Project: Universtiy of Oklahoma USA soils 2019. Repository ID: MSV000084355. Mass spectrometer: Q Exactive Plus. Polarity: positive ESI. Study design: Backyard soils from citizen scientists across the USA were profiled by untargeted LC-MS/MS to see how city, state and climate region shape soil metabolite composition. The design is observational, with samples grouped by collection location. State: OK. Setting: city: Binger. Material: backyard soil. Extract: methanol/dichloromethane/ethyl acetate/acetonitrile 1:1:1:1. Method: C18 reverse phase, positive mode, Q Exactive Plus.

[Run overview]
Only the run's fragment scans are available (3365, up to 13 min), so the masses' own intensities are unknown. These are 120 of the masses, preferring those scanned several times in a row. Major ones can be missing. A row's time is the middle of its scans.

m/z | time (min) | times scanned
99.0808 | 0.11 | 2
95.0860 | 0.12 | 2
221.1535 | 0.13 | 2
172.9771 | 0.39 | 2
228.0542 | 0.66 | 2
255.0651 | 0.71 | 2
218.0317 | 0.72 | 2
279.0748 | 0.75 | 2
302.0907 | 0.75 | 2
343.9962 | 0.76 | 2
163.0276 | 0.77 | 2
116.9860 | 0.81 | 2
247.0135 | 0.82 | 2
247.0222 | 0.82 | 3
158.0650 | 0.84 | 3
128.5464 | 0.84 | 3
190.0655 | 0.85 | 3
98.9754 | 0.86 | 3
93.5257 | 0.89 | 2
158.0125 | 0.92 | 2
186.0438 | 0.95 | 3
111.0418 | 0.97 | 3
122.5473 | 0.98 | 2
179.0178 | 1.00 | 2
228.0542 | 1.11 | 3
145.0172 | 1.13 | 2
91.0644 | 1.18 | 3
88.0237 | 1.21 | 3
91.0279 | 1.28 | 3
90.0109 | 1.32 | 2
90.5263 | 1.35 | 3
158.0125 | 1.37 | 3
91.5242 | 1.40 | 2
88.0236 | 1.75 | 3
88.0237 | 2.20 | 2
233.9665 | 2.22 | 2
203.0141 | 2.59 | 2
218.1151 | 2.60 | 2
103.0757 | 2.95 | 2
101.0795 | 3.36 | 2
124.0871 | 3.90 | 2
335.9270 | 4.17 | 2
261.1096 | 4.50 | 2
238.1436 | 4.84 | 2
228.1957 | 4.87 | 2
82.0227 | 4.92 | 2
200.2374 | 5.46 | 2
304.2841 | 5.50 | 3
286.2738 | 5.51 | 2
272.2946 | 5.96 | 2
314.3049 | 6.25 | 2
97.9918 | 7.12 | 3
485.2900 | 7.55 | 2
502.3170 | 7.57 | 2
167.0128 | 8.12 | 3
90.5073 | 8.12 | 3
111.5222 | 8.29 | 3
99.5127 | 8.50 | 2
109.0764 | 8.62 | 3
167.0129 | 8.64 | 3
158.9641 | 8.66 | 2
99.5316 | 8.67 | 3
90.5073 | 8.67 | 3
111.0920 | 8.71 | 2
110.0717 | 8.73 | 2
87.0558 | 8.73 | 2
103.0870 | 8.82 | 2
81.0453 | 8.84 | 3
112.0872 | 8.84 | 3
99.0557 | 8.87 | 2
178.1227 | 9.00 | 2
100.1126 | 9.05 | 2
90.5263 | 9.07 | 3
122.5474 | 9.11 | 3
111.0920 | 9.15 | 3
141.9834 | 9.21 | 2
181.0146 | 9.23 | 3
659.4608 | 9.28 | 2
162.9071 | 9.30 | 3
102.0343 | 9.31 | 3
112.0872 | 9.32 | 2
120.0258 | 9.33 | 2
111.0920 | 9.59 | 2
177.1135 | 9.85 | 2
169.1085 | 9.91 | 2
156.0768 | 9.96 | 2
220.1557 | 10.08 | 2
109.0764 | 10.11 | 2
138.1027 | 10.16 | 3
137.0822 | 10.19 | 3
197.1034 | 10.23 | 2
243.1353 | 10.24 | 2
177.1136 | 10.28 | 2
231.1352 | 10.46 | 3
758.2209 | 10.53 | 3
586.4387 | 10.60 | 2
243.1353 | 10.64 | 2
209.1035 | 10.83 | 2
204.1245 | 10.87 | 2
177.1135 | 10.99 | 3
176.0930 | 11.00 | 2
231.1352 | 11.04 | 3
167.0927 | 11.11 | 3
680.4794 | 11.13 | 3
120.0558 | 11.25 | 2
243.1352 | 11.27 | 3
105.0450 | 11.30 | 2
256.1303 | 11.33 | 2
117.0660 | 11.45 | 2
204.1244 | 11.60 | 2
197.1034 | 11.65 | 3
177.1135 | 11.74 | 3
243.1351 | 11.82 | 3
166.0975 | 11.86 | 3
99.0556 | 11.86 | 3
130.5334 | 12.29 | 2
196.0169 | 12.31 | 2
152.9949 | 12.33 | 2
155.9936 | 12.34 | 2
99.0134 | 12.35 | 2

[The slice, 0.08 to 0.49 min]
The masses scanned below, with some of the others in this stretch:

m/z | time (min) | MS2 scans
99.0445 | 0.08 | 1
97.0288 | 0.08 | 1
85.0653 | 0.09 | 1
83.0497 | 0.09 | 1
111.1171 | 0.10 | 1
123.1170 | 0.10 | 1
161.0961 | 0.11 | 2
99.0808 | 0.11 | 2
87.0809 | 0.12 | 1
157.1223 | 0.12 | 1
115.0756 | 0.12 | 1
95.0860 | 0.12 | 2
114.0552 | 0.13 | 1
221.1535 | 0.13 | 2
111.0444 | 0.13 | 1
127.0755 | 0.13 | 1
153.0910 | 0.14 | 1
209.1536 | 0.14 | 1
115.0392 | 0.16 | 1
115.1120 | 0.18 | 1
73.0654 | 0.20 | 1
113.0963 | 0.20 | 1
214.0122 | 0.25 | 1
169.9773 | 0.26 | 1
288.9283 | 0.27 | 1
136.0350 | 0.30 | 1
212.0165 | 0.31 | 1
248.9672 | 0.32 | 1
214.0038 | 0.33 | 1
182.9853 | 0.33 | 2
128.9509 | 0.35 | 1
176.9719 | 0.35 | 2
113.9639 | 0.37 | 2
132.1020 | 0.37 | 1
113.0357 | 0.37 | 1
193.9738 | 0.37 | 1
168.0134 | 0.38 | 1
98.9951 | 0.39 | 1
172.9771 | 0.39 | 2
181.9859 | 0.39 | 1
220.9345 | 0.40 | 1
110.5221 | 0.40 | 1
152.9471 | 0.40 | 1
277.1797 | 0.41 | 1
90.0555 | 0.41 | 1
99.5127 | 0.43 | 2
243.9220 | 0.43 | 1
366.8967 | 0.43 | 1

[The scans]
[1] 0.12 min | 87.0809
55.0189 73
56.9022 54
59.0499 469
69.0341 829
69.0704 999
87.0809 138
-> C5H11O+; most likely C5H10O as [M+H]+. No structure assigned. Confidence 0.94. Class: Organooxygen compounds.
Peaks: 87.0809: C5H11O+ (precursor); 69.0704: C5H9+ (loss of H2O); 59.0499: C3H7O+ (loss of C2H4)
Structure candidates for C5H10O [M+H]+, most likely first: 2-methyl-3-buten-2-ol, C=CC(C)(C)O: 36%; Cyclopentanol, OC1CCCC1: 8%; 2-Pentanone, CCCC(C)=O: 3%; Isovaleraldehyde, CC(C)CC=O: 3%; 2-methylbutanal, CCC(C)C=O: 3%; none of these: 47%

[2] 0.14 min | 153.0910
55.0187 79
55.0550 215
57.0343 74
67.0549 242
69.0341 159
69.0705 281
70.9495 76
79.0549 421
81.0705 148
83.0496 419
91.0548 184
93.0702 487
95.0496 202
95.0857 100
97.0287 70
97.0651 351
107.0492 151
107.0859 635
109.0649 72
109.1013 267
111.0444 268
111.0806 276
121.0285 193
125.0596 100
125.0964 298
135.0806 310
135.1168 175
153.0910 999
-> The ion is C9H13O2+. Confidence 1.00.
Peaks: 153.0910: C9H13O2+ (precursor); 135.0806: C9H11O+ (loss of H2O); 125.0964: C8H13O+ (loss of CO); 125.0596: C7H9O2+ (loss of C2H4); 111.0806: C7H11O+ (loss of C2H2O); 111.0444: C6H7O2+ (loss of C3H6); 109.1013: C8H13+ (loss of CO2); 109.0649: C7H9O+ (loss of C2H4O); 107.0859: C8H11+ (loss of CH2O2); 107.0492: C7H7O+ (loss of C2H6O); 97.0651: C6H9O+ (loss of C3H4O); 97.0287: C5H5O2+ (loss of C4H8); 95.0857: C7H11+ (loss of C2H2O2); 95.0496: C6H7O+ (loss of C3H6O); 93.0702: C7H9+ (loss of C2H4O2); 91.0548: C7H7+ (loss of C2H6O2); 83.0496: C5H7O+ (loss of C4H6O); 81.0705: C6H9+ (loss of C3H4O2); 79.0549: C6H7+ (loss of C3H6O2); 69.0705: C5H9+ (loss of C4H4O2); 69.0341: C4H5O+ (loss of C5H8O); 67.0549: C5H7+ (loss of C4H6O2); 57.0343: C3H5O+ (loss of C6H8O); 55.0550: C4H7+ (loss of C5H6O2); 55.0187: C3H3O+ (loss of C6H10O)

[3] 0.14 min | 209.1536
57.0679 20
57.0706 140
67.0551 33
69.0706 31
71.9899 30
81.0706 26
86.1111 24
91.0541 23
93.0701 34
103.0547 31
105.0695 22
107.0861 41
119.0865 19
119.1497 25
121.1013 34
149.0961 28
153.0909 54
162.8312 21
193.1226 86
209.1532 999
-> The ion is C13H21O2+. Confidence 0.98.
Peaks: 209.1532: C13H21O2+ (precursor); 193.1226: C12H17O2+ (loss of CH4); 153.0909: C9H13O2+ (loss of C4H8); 149.0961: C10H13O+ (loss of C3H8O); 121.1013: C9H13+ (loss of C4H8O2); 119.0865: C9H11+ (loss of C4H10O2); 107.0861: C8H11+; 105.0695: C8H9+; 103.0547: C8H7+; 93.0701: C7H9+; 91.0541: C7H7+; 81.0706: C6H9+; 69.0706: C5H9+; 67.0551: C5H7+; 57.0706: C4H9+

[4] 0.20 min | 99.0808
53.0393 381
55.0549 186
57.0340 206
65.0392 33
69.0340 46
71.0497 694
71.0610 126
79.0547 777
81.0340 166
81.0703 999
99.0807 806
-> C6H11O+; most likely C6H10O as [M+H]+. No structure assigned. Confidence 0.98. Class: Organooxygen compounds.
Peaks: 99.0807: C6H11O+ (precursor); 81.0703: C6H9+ (loss of H2O); 71.0497: C4H7O+ (loss of C2H4); 69.0340: C4H5O+ (loss of C2H6); 57.0340: C3H5O+ (loss of C3H6); 55.0549: C4H7+ (loss of C2H4O); 53.0393: C4H5+ (loss of C2H6O)
Structure candidates for C6H10O [M+H]+, most likely first: hexenal, CCCC=CC=O: 32%; Cyclohexanone, O=C1CCCCC1: 13%; 4-hexen-3-one, CC=CC(=O)CC: 4%; none of these: 51%

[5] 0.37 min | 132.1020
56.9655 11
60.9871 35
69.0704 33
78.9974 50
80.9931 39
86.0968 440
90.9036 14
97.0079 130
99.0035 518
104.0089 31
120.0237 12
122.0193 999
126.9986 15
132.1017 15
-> The ion is C6H14NO2+. Much of the strong signal is not assigned to this ion.

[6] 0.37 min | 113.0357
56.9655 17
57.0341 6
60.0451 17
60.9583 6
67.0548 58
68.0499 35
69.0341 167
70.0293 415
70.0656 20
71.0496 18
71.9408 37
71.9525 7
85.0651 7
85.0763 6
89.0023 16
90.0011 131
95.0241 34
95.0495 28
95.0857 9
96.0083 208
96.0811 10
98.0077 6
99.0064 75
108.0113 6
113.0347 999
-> Losses from the precursor: NH3 to 96.0083, HNCO to 70.0293. Fragments with one fitting formula: 96.0083 C4H2NO2+, 95.0241 C4H3N2O+, 70.0293 C3H4NO+, 69.0341 C4H5O+.

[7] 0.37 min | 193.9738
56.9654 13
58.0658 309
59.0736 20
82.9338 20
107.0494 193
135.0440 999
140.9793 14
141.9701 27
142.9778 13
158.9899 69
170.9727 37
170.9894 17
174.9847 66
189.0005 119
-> Unassigned.

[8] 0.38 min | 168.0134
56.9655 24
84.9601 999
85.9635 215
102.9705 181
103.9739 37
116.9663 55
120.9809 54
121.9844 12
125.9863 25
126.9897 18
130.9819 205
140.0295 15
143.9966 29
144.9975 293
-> Likely inorganic or metal-containing ion. Confidence 0.80.

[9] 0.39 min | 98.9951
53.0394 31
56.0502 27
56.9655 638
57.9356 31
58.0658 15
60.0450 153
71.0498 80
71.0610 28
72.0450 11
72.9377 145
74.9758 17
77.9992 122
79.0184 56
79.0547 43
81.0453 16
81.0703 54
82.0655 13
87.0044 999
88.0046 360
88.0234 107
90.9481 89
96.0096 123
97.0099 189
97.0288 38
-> No annotation.

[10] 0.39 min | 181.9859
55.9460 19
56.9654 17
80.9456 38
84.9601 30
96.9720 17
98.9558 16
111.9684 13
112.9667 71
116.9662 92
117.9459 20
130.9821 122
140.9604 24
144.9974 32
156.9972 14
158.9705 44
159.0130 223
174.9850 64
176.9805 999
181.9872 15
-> Likely inorganic or metal-containing ion. Confidence 0.80.

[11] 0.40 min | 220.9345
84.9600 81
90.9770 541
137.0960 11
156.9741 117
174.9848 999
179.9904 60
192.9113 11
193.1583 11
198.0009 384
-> Likely inorganic or metal-containing ion. Confidence 0.80.

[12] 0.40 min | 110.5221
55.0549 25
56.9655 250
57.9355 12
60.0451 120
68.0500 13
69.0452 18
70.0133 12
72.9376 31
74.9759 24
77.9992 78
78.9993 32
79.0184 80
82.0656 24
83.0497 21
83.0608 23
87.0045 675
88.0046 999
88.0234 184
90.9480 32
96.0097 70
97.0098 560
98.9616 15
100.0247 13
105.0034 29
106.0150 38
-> Unknown.

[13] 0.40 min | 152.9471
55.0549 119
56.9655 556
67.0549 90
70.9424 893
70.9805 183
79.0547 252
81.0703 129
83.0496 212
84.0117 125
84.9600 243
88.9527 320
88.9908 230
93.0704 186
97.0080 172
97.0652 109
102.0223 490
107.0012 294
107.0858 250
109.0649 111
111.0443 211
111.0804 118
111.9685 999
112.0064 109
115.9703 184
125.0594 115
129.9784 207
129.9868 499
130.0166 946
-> No annotation.

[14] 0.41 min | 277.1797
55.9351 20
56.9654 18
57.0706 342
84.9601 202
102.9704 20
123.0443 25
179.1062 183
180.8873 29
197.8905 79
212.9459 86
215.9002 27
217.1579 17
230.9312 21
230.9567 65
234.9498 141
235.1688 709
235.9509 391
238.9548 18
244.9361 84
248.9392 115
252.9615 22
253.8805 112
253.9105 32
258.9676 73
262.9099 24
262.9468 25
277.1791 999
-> Tentative composition C17H25O3+. A better scan would help confirm this.

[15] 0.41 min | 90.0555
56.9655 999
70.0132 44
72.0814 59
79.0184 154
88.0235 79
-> Tentative composition C3H8NO2+. Much of the strong signal is not assigned to this ion.

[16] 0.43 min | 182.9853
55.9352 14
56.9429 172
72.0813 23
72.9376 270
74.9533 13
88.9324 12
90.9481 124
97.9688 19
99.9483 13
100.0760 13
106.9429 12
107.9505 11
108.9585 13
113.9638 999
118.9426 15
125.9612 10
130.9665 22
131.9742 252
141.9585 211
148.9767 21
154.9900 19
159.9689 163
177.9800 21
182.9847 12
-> Likely inorganic or metal-containing ion. Confidence 0.80.

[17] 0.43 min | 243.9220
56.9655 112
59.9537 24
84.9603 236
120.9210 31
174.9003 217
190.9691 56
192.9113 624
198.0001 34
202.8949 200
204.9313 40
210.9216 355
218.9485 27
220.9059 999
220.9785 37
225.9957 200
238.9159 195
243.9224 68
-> Likely inorganic or metal-containing ion. Confidence 0.80.

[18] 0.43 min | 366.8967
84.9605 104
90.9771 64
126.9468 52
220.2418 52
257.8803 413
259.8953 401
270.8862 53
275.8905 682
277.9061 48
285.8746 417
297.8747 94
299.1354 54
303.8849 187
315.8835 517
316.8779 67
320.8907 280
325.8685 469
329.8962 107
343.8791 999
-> Likely inorganic or metal-containing ion. Confidence 0.80.

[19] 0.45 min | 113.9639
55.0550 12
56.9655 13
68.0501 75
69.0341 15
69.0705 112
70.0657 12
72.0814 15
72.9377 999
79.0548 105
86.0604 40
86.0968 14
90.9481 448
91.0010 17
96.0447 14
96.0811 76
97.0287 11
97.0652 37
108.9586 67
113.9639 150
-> Probably not a sample metabolite as such: iron adduct ion, FeC2H4NO+. Confidence 0.97.

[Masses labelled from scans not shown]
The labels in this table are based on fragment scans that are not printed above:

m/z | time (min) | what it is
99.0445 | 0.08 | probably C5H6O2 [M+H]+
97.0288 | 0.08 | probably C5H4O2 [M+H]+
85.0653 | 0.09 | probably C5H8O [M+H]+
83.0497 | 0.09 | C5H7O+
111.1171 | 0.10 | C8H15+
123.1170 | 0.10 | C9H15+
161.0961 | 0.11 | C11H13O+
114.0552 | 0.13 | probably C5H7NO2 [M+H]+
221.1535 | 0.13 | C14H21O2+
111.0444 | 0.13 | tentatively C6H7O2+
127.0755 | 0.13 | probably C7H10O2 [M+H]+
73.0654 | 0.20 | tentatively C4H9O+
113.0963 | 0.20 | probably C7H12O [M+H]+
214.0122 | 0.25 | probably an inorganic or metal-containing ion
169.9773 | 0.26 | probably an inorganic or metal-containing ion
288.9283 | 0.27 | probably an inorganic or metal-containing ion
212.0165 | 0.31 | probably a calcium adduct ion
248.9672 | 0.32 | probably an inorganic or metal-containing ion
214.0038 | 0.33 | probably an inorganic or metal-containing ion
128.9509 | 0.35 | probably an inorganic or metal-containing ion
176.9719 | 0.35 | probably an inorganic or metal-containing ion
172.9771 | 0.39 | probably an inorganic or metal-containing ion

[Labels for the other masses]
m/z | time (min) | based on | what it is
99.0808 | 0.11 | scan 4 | probably C6H10O [M+H]+
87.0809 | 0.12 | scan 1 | probably C5H10O [M+H]+
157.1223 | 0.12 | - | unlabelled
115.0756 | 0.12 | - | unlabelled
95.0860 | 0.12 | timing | probably [M+H-H2O]+ of the molecule that gives 113.0963 (C7H12O)
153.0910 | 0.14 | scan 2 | C9H13O2+
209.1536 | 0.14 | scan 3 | C13H21O2+
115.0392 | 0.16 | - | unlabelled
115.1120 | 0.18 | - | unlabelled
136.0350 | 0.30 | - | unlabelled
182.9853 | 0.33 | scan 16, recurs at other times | probably an inorganic or metal-containing ion (perhaps background, or a peak's tail)
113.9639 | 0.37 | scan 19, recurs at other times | probably an iron adduct ion (perhaps background, or a peak's tail)
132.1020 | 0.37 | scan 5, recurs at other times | probably C6H14NO2+ (the spectrum may be mixed) (perhaps background, or a peak's tail)
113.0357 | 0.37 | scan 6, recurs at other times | unlabelled (perhaps background, or a peak's tail)
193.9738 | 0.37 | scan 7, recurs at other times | unlabelled (perhaps background, or a peak's tail)
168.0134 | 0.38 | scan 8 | probably an inorganic or metal-containing ion
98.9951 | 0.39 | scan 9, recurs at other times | unlabelled (perhaps background, or a peak's tail)
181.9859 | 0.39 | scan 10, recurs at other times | probably an inorganic or metal-containing ion (perhaps background, or a peak's tail)
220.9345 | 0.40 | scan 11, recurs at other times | probably an inorganic or metal-containing ion (perhaps background, or a peak's tail)
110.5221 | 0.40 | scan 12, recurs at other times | unlabelled (perhaps background, or a peak's tail)
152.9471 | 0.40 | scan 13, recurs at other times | unlabelled (perhaps background, or a peak's tail)
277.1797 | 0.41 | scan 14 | tentatively C17H25O3+
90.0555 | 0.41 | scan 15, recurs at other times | tentatively C3H8NO2+ (the spectrum may be mixed) (perhaps background, or a peak's tail)
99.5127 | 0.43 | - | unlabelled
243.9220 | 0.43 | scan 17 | probably an inorganic or metal-containing ion
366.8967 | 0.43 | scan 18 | probably an inorganic or metal-containing ion

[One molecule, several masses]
- At 0.20 min, 2 masses probably come from one molecule, C7H12O: 113.0963 [M+H]+ and 95.0860 [M+H-H2O]+.